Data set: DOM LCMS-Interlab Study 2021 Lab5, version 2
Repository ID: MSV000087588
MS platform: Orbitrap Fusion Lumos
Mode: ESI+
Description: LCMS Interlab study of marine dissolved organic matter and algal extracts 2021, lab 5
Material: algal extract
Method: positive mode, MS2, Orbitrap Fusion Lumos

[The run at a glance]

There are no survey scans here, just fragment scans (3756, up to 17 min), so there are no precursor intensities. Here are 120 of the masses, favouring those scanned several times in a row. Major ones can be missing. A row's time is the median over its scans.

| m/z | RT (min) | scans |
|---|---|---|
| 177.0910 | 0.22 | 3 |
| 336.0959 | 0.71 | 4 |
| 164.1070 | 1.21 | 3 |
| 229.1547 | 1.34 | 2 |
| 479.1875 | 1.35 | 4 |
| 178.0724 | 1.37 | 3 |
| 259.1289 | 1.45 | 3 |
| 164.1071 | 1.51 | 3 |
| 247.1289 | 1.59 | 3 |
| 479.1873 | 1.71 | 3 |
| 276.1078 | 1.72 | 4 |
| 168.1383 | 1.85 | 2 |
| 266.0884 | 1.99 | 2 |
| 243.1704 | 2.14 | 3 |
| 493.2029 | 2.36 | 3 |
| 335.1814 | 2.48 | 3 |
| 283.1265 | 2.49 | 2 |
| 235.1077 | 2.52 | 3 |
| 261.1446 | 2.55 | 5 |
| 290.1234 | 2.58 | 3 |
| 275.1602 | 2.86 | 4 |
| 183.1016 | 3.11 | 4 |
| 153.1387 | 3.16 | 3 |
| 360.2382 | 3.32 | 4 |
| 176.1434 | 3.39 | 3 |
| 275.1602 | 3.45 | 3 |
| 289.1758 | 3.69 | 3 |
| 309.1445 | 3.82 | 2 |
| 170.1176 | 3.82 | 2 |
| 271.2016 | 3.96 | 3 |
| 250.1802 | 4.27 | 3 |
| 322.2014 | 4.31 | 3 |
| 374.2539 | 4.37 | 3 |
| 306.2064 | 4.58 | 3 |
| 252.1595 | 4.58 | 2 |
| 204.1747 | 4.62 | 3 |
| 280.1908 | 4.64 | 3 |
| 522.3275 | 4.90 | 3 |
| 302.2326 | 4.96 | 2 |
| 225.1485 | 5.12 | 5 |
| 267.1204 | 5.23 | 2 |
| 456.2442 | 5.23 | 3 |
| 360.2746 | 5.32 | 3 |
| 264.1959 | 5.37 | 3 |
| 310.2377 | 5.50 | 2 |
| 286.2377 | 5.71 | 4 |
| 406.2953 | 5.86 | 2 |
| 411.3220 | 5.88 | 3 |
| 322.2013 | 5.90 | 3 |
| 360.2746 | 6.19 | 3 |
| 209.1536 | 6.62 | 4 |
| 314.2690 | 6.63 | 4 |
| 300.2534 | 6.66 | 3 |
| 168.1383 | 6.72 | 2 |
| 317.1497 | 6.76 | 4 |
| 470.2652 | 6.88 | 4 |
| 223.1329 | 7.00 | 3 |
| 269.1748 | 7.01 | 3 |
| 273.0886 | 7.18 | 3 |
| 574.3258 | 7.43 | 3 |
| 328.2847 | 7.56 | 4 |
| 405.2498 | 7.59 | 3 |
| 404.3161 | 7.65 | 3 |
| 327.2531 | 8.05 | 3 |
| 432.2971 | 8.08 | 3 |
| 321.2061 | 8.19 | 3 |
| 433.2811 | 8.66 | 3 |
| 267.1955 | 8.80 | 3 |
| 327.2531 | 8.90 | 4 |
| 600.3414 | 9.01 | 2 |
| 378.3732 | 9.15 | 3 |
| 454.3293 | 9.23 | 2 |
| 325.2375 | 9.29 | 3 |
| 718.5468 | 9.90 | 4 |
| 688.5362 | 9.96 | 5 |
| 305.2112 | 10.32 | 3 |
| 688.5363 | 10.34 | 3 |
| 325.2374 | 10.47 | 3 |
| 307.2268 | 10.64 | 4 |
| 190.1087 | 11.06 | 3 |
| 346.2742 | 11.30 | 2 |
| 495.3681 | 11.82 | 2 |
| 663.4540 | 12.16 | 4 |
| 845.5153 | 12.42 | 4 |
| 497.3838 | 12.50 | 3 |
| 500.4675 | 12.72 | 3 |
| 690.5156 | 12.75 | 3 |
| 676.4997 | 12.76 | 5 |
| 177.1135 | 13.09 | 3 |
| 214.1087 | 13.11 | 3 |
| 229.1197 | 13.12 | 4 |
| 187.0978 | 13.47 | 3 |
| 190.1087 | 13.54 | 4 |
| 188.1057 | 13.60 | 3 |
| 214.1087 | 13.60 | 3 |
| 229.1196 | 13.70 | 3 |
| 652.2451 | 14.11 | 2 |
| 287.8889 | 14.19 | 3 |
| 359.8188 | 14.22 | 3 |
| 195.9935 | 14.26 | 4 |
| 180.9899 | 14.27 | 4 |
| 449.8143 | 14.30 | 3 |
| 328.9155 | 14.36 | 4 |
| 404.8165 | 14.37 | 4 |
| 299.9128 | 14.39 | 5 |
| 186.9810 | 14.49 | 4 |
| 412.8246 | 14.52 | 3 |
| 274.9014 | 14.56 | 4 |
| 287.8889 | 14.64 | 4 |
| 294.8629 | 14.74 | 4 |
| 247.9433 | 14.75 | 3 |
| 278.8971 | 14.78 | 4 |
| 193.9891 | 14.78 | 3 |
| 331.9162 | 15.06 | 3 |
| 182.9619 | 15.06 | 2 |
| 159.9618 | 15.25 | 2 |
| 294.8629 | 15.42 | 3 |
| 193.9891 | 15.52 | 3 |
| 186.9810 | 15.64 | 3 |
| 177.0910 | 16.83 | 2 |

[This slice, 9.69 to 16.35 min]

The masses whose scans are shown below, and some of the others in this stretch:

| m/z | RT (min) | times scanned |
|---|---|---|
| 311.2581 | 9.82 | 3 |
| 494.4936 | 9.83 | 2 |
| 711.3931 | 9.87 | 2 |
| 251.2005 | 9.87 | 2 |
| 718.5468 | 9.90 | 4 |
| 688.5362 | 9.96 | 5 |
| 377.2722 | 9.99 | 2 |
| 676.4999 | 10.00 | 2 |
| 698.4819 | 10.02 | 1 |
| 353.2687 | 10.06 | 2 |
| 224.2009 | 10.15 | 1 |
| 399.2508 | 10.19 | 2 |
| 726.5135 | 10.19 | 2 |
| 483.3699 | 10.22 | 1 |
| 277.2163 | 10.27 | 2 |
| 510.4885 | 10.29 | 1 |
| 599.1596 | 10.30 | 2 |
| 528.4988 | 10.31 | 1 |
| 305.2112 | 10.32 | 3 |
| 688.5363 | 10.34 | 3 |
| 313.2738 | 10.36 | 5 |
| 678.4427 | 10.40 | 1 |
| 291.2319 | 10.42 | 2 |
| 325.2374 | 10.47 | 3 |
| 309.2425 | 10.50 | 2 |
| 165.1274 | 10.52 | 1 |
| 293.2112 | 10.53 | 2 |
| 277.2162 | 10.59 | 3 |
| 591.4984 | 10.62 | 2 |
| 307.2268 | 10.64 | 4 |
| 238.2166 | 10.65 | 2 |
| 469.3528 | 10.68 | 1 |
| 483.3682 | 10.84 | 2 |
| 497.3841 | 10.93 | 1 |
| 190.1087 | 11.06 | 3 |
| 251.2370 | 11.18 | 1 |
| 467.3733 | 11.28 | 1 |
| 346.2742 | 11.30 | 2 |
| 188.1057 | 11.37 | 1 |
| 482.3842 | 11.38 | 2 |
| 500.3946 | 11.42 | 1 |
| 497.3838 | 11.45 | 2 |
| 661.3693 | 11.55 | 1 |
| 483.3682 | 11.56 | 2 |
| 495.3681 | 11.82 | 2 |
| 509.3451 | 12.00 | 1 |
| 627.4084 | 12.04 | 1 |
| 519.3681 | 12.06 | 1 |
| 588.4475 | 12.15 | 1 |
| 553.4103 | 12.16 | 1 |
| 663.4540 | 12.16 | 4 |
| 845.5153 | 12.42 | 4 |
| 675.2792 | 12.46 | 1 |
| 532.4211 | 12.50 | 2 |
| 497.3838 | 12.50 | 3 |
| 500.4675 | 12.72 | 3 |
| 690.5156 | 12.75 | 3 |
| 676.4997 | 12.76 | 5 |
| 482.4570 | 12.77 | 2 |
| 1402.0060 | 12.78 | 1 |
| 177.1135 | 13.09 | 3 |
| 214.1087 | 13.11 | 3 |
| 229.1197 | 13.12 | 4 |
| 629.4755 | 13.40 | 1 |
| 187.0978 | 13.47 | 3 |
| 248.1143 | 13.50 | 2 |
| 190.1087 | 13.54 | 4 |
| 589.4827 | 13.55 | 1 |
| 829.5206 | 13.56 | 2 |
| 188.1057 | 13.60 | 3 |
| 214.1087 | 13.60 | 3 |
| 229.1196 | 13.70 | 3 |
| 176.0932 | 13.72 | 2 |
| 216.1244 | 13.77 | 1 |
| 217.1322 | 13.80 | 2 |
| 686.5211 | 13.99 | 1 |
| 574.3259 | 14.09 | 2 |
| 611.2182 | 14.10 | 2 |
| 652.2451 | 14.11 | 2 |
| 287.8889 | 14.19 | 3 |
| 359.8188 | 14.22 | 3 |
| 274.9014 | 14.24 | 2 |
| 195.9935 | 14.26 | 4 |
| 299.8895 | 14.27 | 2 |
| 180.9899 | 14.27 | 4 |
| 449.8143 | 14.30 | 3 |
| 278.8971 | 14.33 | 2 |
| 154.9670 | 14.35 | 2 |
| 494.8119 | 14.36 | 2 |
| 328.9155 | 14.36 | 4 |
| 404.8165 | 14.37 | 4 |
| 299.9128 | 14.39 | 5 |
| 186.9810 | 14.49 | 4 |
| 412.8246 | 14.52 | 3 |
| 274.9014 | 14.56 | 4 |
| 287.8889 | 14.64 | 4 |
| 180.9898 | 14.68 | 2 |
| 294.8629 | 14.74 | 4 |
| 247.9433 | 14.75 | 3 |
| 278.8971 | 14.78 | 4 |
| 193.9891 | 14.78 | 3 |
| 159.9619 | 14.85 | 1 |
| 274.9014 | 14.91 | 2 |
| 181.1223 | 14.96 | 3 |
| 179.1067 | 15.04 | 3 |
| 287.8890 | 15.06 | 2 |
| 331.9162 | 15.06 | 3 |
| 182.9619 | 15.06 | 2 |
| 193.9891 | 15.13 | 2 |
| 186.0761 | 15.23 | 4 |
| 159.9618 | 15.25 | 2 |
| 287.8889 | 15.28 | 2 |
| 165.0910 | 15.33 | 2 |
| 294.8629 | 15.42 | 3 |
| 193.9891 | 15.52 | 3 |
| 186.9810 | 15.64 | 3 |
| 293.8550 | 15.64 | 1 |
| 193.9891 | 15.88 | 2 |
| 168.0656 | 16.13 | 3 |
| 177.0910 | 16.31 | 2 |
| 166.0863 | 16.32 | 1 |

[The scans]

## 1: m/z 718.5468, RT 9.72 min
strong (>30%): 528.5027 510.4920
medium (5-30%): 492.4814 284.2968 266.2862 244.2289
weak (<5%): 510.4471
Ion formula probably C39H76NO10+. A better scan would help confirm this.

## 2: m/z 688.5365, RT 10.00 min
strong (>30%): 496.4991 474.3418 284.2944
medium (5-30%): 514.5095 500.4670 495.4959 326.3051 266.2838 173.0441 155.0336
Ion C38H74NO9+, likely [M+H]+ of C38H73NO9; structure open. Confidence 0.86.
Peaks:
514.5095 C36H66O+•
500.4670 C30H62NO4+ loss of C8H12O5
496.4991 C36H64+•
474.3418 C25H48NO7+
326.3051 C20H40NO2+
284.2944 C18H38NO+
266.2838 C18H36N+
173.0441 C7H9O5+
155.0336 C7H7O4+
Possible structures for C38H73NO9 [M+H]+ (probability):
alpha-glucuronyl ceramide, CCCCCCCCCCCCCCCC(O)C(COC1OC(C(=O)O)C(O)C(O)C1O)NC(=O)CCCCCCCCCCCCC (0.50)
none of these (0.50)

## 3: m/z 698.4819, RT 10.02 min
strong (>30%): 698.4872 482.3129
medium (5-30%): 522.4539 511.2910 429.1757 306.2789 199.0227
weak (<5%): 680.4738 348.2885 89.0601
Ion formula probably C36H69NNaO10+. Another ion of the same compound would help confirm this.

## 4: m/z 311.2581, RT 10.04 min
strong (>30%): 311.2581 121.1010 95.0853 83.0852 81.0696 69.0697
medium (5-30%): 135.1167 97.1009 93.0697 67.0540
Ion C19H35O3+, likely [M+H-H2O]+ of C19H36O4; structure open. Confidence 0.86. Likely class: Glycerolipids.
Peaks:
311.2581 C19H35O3+ (precursor)
135.1167 C10H15+ loss of C9H20O3
121.1010 C9H13+ loss of C10H22O3
97.1009 C7H13+
95.0853 C7H11+
93.0697 C7H9+
83.0852 C6H11+
81.0696 C6H9+
69.0697 C5H9+
67.0540 C5H7+

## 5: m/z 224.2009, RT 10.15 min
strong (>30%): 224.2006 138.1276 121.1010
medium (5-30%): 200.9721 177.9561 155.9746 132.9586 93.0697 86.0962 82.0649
Ion C14H26NO+, likely [M+H]+ of C14H25NO; structure open. Confidence 0.84.
Peaks:
224.2006 C14H26NO+ (precursor)
138.1276 C9H16N+ loss of C5H10O
121.1010 C9H13+ loss of C5H13NO
93.0697 C7H9+ loss of C7H17NO
86.0962 C5H12N+ loss of C9H14O
82.0649 C5H8N+ loss of C9H18O

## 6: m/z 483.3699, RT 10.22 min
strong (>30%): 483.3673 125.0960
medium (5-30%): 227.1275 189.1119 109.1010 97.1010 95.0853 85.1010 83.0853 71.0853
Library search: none. Formula: undetermined. Fragments with one fitting formula: 125.0960 C8H13O+, 109.1010 C8H13+, 97.1010 C7H13+, 95.0853 C7H11+, 85.1010 C6H13+, 83.0853 C6H11+, 71.0853 C5H11+.

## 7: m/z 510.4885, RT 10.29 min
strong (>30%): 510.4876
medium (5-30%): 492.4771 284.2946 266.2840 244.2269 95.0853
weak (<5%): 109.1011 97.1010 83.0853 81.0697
The ion is C32H64NO3+. Confidence 1.00. Likely class: Sphingolipids.
Peaks:
510.4876 C32H64NO3+ (precursor)
492.4771 C32H62NO2+ loss of H2O
284.2946 C18H38NO+
266.2840 C18H36N+
244.2269 C14H30NO2+
109.1011 C8H13+
97.1010 C7H13+
95.0853 C7H11+
83.0853 C6H11+
81.0697 C6H9+

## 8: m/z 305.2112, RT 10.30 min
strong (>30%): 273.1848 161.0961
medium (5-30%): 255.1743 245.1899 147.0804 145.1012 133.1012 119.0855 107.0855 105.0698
The ion is C19H29O3+. Confidence 1.00.
Peaks:
273.1848 C18H25O2+ loss of CH4O
255.1743 C18H23O+
245.1899 C17H25O+ loss of C2H4O2
161.0961 C11H13O+ loss of C8H16O2
147.0804 C10H11O+ loss of C9H18O2
145.1012 C11H13+ loss of C8H16O3
133.1012 C10H13+ loss of C9H16O3
119.0855 C9H11+ loss of C10H18O3
107.0855 C8H11+ loss of C11H18O3
105.0698 C8H9+
Possible structures for C19H28O3 [M+H]+ (probability):
CCC=CC=C1C(=O)C=CC1CCCCCCCC(=O)OC (0.20)
none of these (0.80)

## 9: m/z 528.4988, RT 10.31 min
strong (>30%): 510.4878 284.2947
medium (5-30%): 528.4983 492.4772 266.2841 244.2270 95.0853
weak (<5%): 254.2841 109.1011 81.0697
The ion is C32H66NO4+. Confidence 1.00. Likely class: Sphingolipids.
Peaks:
528.4983 C32H66NO4+ (precursor)
510.4878 C32H64NO3+ loss of H2O
492.4772 C32H62NO2+ loss of 2 H2O
284.2947 C18H38NO+
266.2841 C18H36N+
254.2841 C17H36N+
244.2270 C14H30NO2+
95.0853 C7H11+

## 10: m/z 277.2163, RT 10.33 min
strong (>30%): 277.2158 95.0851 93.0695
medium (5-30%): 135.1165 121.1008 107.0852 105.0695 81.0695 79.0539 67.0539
The ion is C18H29O2+. Confidence 1.00.
Peaks:
277.2158 C18H29O2+ (precursor)
135.1165 C10H15+ loss of C8H14O2
121.1008 C9H13+ loss of C9H16O2
107.0852 C8H11+ loss of C10H18O2
105.0695 C8H9+ loss of C10H20O2
95.0851 C7H11+ loss of C11H18O2
93.0695 C7H9+ loss of C11H20O2
81.0695 C6H9+ loss of C12H20O2
79.0539 C6H7+ loss of C12H22O2
67.0539 C5H7+

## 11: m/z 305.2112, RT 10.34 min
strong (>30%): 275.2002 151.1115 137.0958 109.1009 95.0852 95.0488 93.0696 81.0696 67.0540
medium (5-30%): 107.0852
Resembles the [M+H-2H2O]+ spectrum of FA 18:2;O3 (m/z 293.2111); the precursor differs by +C. That gives C19H29O3+. The scaffold is a hypothesis.
Peaks:
275.2002 C18H27O2+ loss of CH2O
151.1115 C10H15O+ loss of C9H14O2
137.0958 C9H13O+ loss of C10H16O2
109.1009 C8H13+ loss of C11H16O3
107.0852 C8H11+ loss of C11H18O3
95.0852 C7H11+
95.0488 C6H7O+
93.0696 C7H9+
81.0696 C6H9+
67.0540 C5H7+

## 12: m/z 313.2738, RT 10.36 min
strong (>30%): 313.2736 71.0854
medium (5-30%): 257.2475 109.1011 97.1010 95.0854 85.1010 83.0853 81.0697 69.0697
The ion is C19H37O3+. Confidence 1.00. Likely class: Glycerolipids.
Peaks:
313.2736 C19H37O3+ (precursor)
257.2475 C16H33O2+ loss of C3H4O
109.1011 C8H13+
97.1010 C7H13+
95.0854 C7H11+
85.1010 C6H13+
83.0853 C6H11+
81.0697 C6H9+
71.0854 C5H11+
69.0697 C5H9+

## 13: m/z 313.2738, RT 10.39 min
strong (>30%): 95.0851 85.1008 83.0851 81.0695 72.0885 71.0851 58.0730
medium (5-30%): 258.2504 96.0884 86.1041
The ion is C19H37O3+. Confidence 1.00.
Peaks:
95.0851 C7H11+
85.1008 C6H13+
83.0851 C6H11+
81.0695 C6H9+
71.0851 C5H11+

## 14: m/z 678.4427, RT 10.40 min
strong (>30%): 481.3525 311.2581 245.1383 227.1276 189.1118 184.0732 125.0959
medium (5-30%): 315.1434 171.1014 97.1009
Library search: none. Formula: undetermined. Fragments with one fitting formula: 171.1014 C9H15O3+, 125.0959 C8H13O+, 97.1009 C7H13+.

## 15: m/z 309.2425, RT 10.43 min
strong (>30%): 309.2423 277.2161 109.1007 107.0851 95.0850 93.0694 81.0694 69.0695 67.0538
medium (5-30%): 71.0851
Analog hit: FA 18:3;O | [M+H]+ | delta +14.0157 | +CH2. That gives C19H32O3 ([M+H]+). Likely change: one more CH2 (methylated form or homolog). The formula is firmer than the structure.
Peaks:
309.2423 C19H33O3+ (precursor)
277.2161 C18H29O2+ loss of CH4O
109.1007 C8H13+
107.0851 C8H11+
95.0850 C7H11+
93.0694 C7H9+
81.0694 C6H9+
71.0851 C5H11+
69.0695 C5H9+
67.0538 C5H7+

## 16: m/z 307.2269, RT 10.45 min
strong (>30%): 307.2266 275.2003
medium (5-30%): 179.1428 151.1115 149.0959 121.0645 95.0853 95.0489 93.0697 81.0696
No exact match. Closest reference: FA 18:3;O2 ([M+H-H2O]+ 293.2111), shifted by +14.0157 (+CH2). That gives C19H31O3+. The formula is firmer than the structure.
Peaks:
307.2266 C19H31O3+ (precursor)
275.2003 C18H27O2+ loss of CH4O
179.1428 C12H19O+ loss of C7H12O2
151.1115 C10H15O+ loss of C9H16O2
149.0959 C10H13O+ loss of C9H18O2
121.0645 C8H9O+ loss of C11H22O2
95.0853 C7H11+
95.0489 C6H7O+
93.0697 C7H9+
81.0696 C6H9+

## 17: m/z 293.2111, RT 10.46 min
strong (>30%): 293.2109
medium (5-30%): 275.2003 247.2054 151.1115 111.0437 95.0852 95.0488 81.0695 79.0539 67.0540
The ion is C18H29O3+. Confidence 1.00.
Peaks:
293.2109 C18H29O3+ (precursor)
275.2003 C18H27O2+ loss of H2O
247.2054 C17H27O+ loss of CH2O2
151.1115 C10H15O+ loss of C8H14O2
111.0437 C6H7O2+ loss of C12H22O
95.0852 C7H11+ loss of C11H18O3
95.0488 C6H7O+ loss of C12H22O2
81.0695 C6H9+
79.0539 C6H7+
67.0540 C5H7+

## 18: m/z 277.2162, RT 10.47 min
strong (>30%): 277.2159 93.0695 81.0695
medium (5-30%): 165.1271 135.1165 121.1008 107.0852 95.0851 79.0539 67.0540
The ion is C18H29O2+. Confidence 1.00.
Peaks:
277.2159 C18H29O2+ (precursor)
165.1271 C11H17O+ loss of C7H12O
135.1165 C10H15+ loss of C8H14O2
121.1008 C9H13+ loss of C9H16O2
107.0852 C8H11+ loss of C10H18O2
95.0851 C7H11+ loss of C11H18O2
93.0695 C7H9+ loss of C11H20O2
81.0695 C6H9+ loss of C12H20O2
79.0539 C6H7+ loss of C12H22O2
67.0540 C5H7+

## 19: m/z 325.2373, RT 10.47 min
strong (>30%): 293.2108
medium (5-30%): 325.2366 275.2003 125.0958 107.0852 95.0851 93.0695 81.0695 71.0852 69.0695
Ion C19H33O4+, likely [M+H]+ of C19H32O4; structure open. Confidence 0.94.
Peaks:
325.2366 C19H33O4+ (precursor)
293.2108 C18H29O3+ loss of CH4O
275.2003 C18H27O2+
125.0958 C8H13O+
107.0852 C8H11+
95.0851 C7H11+
93.0695 C7H9+
81.0695 C6H9+
71.0852 C5H11+
69.0695 C5H9+

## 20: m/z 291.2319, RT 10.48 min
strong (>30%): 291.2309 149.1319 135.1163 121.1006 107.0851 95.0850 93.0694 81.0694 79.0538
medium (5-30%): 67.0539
The ion is C19H31O2+. Confidence 1.00. Likely class: Fatty Acyls.
Peaks:
291.2309 C19H31O2+ (precursor)
149.1319 C11H17+ loss of C8H14O2
135.1163 C10H15+ loss of C9H16O2
121.1006 C9H13+ loss of C10H18O2
107.0851 C8H11+ loss of C11H20O2
95.0850 C7H11+ loss of C12H20O2
93.0694 C7H9+ loss of C12H22O2
81.0694 C6H9+
79.0538 C6H7+
67.0539 C5H7+

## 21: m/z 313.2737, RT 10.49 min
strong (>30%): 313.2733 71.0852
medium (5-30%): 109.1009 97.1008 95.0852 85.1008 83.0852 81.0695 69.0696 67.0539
The ion is C19H37O3+. Confidence 1.00. Likely class: Glycerolipids.
Peaks:
313.2733 C19H37O3+ (precursor)
109.1009 C8H13+
97.1008 C7H13+
95.0852 C7H11+
85.1008 C6H13+
83.0852 C6H11+
81.0695 C6H9+
71.0852 C5H11+
69.0696 C5H9+
67.0539 C5H7+

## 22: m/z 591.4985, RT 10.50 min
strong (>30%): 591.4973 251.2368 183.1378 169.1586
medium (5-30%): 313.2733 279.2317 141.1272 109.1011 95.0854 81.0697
Ion formula probably C37H67O5+. Confidence 0.65.
Peaks:
591.4973 C37H67O5+ (precursor)
313.2733 C19H37O3+
279.2317 C18H31O2+
251.2368 C17H31O+
183.1378 C11H19O2+
169.1586 C11H21O+
141.1272 C9H17O+
109.1011 C8H13+
95.0854 C7H11+
81.0697 C6H9+

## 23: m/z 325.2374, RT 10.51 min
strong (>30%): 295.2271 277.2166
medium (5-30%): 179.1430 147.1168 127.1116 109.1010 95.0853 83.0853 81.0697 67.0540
The ion is C19H33O4+. Confidence 0.99.
Peaks:
295.2271 C18H31O3+ loss of CH2O
179.1430 C12H19O+ loss of C7H14O3
147.1168 C11H15+ loss of C8H18O4
127.1116 C8H15O+ loss of C11H18O3
109.1010 C8H13+
95.0853 C7H11+
83.0853 C6H11+
81.0697 C6H9+
67.0540 C5H7+

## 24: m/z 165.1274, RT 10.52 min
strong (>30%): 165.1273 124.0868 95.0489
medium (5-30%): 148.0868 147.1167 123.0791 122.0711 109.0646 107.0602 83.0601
The ion is C11H17O+.

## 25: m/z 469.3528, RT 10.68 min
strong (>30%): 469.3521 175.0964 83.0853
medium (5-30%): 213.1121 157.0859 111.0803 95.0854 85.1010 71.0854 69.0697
Ion formula probably C27H49O6+. Confidence 0.88.
Peaks:
469.3521 C27H49O6+ (precursor)
213.1121 C11H17O4+
175.0964 C8H15O4+
157.0859 C8H13O3+
111.0803 C7H11O+
95.0854 C7H11+
85.1010 C6H13+
83.0853 C6H11+
71.0854 C5H11+
69.0697 C5H9+

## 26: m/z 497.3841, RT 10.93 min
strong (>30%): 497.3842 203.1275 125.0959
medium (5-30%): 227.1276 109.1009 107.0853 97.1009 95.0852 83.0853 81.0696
Ion formula probably C29H53O6+. Confidence 0.80.
Peaks:
497.3842 C29H53O6+ (precursor)
227.1276 C12H19O4+
203.1275 C10H19O4+
125.0959 C8H13O+
109.1009 C8H13+
107.0853 C8H11+
97.1009 C7H13+
95.0852 C7H11+
83.0853 C6H11+
81.0696 C6H9+

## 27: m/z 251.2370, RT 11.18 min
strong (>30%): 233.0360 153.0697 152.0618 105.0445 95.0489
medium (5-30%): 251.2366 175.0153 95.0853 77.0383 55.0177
The ion is C17H31O+.

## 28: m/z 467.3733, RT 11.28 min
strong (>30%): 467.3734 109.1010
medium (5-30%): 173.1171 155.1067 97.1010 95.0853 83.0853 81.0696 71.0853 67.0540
Ion formula probably C28H51O5+. Confidence 0.81.
Peaks:
467.3734 C28H51O5+ (precursor)
173.1171 C9H17O3+
155.1067 C9H15O2+
109.1010 C8H13+
97.1010 C7H13+
95.0853 C7H11+
83.0853 C6H11+
81.0696 C6H9+
71.0853 C5H11+
67.0540 C5H7+

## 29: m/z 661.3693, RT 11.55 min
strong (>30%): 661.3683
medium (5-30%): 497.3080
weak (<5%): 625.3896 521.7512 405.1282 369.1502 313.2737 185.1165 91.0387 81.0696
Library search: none. Formula: undetermined. Fragments with one fitting formula: 91.0387 C3H7O3+, 81.0696 C6H9+.

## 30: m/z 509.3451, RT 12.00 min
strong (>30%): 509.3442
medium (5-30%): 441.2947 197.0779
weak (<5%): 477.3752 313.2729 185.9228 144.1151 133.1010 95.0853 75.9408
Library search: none. Formula: undetermined. Fragments with one fitting formula: 133.1010 C10H13+, 95.0853 C7H11+.

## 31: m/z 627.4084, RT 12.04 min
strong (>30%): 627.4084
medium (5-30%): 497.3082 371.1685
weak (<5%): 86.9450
Ion formula probably C32H60NaO10+.

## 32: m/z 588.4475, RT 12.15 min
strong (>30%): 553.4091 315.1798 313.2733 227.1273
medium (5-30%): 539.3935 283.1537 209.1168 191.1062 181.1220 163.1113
[M+NH4]+ of C32H58O8; a weak lead is CCCCCCCCCCCC(=O)OCC(COC(=O)CCCCCCCCCCC)OC(=O)CCC(=O)OC or something close to it. Confidence 0.52.
Peaks:
553.4091 C32H57O7+ loss of H2O + NH3
539.3935 C31H55O7+
315.1798 C16H27O6+
313.2733 C19H37O3+
283.1537 C15H23O5+
227.1273 C12H19O4+
209.1168 C12H17O3+
191.1062 C12H15O2+
181.1220 C11H17O2+
163.1113 C11H15O+

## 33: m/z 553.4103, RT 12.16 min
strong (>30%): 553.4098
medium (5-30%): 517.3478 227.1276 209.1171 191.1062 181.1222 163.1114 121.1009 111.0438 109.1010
Elutes with scan 32, and the two masses fit one molecule, C32H58O8, as [M+NH4]+ there and [M+H-H2O]+ here. Without that clue: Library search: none. Ranked ion formulas (unconfirmed): C32H57O7+, score 0.75. If right, neutral C32H56O7, [M+H]+. Under C32H57O7+: peaks explained: 227.1276 C12H19O4+, 209.1171 C12H17O3+, 191.1062 C12H15O2+, 181.1222 C11H17O2+, 163.1114 C11H15O+, 121.1009 C9H13+, 111.0438 C6H7O2+, 109.1010 C8H13+.

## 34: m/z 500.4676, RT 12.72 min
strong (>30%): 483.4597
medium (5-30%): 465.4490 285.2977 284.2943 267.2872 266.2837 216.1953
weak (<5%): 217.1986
The ion is C30H62NO4+. Much of the strong signal is not assigned to this ion.

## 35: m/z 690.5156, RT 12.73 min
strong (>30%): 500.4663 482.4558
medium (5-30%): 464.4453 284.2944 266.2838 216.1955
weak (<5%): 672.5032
Likely the lipid HexCer 31:1;O4 (C37H71NO10, [M+H]+). Confidence 0.79.
Peaks:
672.5032 C37H70NO9+ loss of H2O
500.4663 C30H62NO4+ loss of C7H10O6
482.4558 C30H60NO3+
464.4453 C30H58NO2+
284.2944 C18H38NO+
266.2838 C18H36N+
216.1955 C12H26NO2+

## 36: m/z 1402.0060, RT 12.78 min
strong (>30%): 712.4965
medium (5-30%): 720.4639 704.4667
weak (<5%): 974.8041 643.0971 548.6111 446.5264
Appears at about the same time as scan 35, and together they fit one molecule, C37H71NO10, as [M+H]+ there and [2M+Na]+ here. The ion is then C74H142N2NaO20+.

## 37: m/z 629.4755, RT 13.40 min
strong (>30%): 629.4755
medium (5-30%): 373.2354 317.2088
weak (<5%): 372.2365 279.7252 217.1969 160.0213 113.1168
Ion formula probably C37H66NaO6+.

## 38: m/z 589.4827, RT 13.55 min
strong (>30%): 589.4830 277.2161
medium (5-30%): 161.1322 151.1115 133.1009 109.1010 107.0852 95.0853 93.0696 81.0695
Ion formula probably C37H65O5+.
Peaks:
589.4830 C37H65O5+ (precursor)
277.2161 C18H29O2+
161.1322 C12H17+
151.1115 C10H15O+
133.1009 C10H13+
109.1010 C8H13+
107.0852 C8H11+
95.0853 C7H11+
93.0696 C7H9+
81.0695 C6H9+

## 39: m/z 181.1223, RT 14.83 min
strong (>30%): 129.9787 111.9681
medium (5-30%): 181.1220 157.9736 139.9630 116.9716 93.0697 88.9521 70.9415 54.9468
Ion formula probably C11H17O2+. Much of the strong signal is not assigned to this ion.

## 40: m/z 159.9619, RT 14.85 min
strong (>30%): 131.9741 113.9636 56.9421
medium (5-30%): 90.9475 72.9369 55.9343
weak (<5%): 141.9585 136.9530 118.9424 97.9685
Reads as inorganic or metal-containing ion. Confidence 0.80.

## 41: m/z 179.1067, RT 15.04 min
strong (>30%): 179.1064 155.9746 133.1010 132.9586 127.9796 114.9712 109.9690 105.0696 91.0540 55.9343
The ion is C11H15O2+. Confidence 1.00.
Peaks:
179.1064 C11H15O2+ (precursor)
133.1010 C10H13+ loss of CH2O2
105.0696 C8H9+ loss of C3H6O2
91.0540 C7H7+ loss of C4H8O2

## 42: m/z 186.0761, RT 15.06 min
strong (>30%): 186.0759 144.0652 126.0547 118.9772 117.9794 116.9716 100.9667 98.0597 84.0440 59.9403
The ion is C8H12NO4+.

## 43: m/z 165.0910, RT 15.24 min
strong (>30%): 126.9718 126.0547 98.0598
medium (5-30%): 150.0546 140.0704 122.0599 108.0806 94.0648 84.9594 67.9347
Ion formula probably C10H13O2+. Much of the strong signal is not assigned to this ion.

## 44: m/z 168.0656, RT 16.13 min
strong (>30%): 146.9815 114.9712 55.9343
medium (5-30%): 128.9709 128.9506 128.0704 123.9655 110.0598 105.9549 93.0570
The ion is C8H10NO3+. A better scan would help confirm this. Much of the strong signal is not assigned to this ion.

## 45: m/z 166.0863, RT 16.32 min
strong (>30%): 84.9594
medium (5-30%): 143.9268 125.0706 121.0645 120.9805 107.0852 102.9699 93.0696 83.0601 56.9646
Ion formula probably C9H12NO2+. Much of the strong signal is not assigned to this ion.

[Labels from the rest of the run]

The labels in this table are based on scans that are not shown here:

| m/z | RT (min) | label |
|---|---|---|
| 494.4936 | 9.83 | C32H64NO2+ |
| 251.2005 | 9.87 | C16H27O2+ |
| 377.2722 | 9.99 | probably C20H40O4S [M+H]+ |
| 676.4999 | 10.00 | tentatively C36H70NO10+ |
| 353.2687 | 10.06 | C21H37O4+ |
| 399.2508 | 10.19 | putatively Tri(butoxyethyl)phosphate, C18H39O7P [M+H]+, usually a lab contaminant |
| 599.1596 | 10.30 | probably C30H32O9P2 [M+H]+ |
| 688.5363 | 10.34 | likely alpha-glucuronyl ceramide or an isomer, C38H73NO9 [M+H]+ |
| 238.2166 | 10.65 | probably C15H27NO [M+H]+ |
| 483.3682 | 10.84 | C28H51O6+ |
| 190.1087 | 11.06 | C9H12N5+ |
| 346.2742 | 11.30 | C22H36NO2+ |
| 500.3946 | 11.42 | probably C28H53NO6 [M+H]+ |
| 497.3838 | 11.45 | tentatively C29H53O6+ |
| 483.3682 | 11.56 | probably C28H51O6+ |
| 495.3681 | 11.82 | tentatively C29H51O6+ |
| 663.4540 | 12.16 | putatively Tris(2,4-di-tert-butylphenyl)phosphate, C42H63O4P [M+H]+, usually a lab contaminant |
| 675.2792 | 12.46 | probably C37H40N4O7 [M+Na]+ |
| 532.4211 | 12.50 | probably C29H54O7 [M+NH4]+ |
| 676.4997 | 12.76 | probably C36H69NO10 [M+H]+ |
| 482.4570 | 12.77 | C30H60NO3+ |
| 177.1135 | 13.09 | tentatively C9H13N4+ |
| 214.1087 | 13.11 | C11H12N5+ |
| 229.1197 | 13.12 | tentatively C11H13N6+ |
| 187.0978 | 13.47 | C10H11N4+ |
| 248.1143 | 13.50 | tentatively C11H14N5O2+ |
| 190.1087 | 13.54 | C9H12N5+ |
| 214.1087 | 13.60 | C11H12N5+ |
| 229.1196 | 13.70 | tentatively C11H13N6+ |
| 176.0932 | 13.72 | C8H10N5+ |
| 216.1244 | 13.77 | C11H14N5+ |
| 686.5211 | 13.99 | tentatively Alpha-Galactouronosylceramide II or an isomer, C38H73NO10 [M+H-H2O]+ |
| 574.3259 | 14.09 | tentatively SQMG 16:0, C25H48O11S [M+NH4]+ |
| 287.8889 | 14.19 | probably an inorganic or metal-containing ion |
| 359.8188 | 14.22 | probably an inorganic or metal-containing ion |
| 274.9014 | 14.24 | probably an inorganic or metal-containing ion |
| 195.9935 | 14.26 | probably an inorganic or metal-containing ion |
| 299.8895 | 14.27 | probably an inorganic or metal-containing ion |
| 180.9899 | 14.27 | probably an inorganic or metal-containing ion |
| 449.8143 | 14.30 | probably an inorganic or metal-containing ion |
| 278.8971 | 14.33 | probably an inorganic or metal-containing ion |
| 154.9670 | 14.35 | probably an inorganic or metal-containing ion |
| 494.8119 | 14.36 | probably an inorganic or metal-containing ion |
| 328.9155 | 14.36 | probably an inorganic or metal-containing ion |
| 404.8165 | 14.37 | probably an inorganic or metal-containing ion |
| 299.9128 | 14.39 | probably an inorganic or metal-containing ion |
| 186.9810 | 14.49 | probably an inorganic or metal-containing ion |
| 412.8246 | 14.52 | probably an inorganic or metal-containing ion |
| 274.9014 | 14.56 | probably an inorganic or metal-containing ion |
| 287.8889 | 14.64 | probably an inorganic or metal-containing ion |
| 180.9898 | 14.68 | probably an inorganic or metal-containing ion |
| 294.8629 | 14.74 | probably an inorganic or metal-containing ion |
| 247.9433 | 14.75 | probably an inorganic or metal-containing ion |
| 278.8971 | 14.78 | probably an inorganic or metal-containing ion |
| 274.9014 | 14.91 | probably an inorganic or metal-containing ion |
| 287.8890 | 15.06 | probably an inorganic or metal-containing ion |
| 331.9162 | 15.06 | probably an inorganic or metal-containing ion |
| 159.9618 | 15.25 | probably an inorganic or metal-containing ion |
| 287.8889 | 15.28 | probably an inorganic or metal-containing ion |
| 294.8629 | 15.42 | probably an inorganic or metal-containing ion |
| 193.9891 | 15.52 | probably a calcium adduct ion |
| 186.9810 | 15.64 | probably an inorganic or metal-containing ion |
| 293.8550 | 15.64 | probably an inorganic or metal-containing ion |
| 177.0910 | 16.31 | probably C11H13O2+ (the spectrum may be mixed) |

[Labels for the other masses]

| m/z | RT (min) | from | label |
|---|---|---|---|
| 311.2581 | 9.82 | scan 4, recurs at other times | probably C19H36O4 [M+H-H2O]+ (perhaps background, or a peak's tail) |
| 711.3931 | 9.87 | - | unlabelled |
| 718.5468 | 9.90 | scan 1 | tentatively C39H76NO10+ |
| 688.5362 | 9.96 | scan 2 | probably C38H73NO9 [M+H]+ |
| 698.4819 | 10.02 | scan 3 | tentatively C36H69NNaO10+ |
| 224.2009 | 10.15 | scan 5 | probably C14H25NO [M+H]+ |
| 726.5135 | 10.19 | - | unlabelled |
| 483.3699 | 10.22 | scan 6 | unlabelled |
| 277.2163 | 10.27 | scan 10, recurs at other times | C18H29O2+ (perhaps background, or a peak's tail) |
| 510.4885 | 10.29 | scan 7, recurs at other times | C32H64NO3+ (perhaps background, or a peak's tail) |
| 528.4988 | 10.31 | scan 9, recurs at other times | C32H66NO4+ (perhaps background, or a peak's tail) |
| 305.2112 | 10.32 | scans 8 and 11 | C19H29O3+ |
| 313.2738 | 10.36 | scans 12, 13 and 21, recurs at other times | C19H37O3+ (perhaps background, or a peak's tail) |
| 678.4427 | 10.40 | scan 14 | unlabelled |
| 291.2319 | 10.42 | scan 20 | C19H31O2+ |
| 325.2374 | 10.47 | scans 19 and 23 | probably C19H32O4 [M+H]+ |
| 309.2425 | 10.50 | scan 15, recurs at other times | probably C19H32O3 [M+H]+ (perhaps background, or a peak's tail) |
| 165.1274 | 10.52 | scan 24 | probably C11H17O+ |
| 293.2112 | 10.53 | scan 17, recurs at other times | C18H29O3+ (perhaps background, or a peak's tail) |
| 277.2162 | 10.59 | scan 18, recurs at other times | C18H29O2+ (perhaps background, or a peak's tail) |
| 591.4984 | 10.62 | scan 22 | tentatively C37H67O5+ |
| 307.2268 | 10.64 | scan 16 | C19H31O3+ |
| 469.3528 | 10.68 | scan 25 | tentatively C27H49O6+ |
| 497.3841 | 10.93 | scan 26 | tentatively C29H53O6+ |
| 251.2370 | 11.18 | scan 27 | probably C17H31O+ |
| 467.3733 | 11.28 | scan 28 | tentatively C28H51O5+ |
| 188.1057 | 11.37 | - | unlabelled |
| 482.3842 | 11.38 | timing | probably [M+H-H2O]+ of the molecule that gives 500.3946 (C28H53NO6) |
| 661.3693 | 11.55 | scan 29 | unlabelled |
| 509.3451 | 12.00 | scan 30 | unlabelled |
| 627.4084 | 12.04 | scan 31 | tentatively C32H60NaO10+ |
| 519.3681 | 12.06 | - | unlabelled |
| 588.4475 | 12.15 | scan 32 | tentatively CCCCCCCCCCCC(=O)OCC(COC(=O)CCCCCCCCCCC)OC(=O)CCC(=O)OC or an isomer, C32H58O8 [M+NH4]+ |
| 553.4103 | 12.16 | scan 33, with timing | probably [M+H-H2O]+ of the molecule that gives 588.4475 (C32H58O8) |
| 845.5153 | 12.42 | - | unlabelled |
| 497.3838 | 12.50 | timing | probably [M+H-H2O]+ of the molecule that gives 532.4211 (C29H54O7) |
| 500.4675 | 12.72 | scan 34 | probably C30H62NO4+ (the spectrum may be mixed) |
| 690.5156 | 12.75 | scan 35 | likely HexCer 31:1;O4, C37H71NO10 [M+H]+ |
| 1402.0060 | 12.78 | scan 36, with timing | probably [2M+Na]+ of the molecule that gives 690.5156 (likely HexCer 31:1;O4) |
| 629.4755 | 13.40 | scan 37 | tentatively C37H66NaO6+ |
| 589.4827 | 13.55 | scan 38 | tentatively C37H65O5+ |
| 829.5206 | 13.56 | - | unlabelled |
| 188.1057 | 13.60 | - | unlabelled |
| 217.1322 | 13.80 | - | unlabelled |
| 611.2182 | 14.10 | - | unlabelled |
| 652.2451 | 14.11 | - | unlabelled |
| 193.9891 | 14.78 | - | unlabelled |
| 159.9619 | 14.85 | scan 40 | probably an inorganic or metal-containing ion |
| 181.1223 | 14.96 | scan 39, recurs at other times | tentatively C11H17O2+ (the spectrum may be mixed) (perhaps background, or a peak's tail) |
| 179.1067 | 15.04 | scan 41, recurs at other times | C11H15O2+ (perhaps background, or a peak's tail) |
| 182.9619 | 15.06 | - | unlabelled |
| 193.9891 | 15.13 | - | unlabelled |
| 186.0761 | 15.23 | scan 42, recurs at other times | probably C8H12NO4+ (perhaps background, or a peak's tail) |
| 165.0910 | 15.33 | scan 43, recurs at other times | tentatively C10H13O2+ (the spectrum may be mixed) (perhaps background, or a peak's tail) |
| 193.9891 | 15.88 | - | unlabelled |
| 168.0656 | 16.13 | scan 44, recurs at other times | probably C8H10NO3+ (the spectrum may be mixed) (perhaps background, or a peak's tail) |
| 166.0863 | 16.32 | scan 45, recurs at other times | tentatively C9H12NO2+ (the spectrum may be mixed) (perhaps background, or a peak's tail) |

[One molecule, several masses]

- At 11.42 min, 2 masses probably come from one molecule, C28H53NO6: 500.3946 [M+H]+ and 482.3842 [M+H-H2O]+.
- At 12.15 min, 2 masses probably come from one molecule, tentatively CCCCCCCCCCCC(=O)OCC(COC(=O)CCCCCCCCCCC)OC(=O)CCC(=O)OC or an isomer (C32H58O8): 588.4475 [M+NH4]+ and 553.4103 [M+H-H2O]+.
- At 12.50 min, 2 masses probably come from one molecule, C29H54O7: 532.4211 [M+NH4]+ and 497.3838 [M+H-H2O]+.
- At 12.75 min, 2 masses probably come from one molecule, likely HexCer 31:1;O4 (C37H71NO10): 690.5156 [M+H]+ and 1402.0060 [2M+Na]+.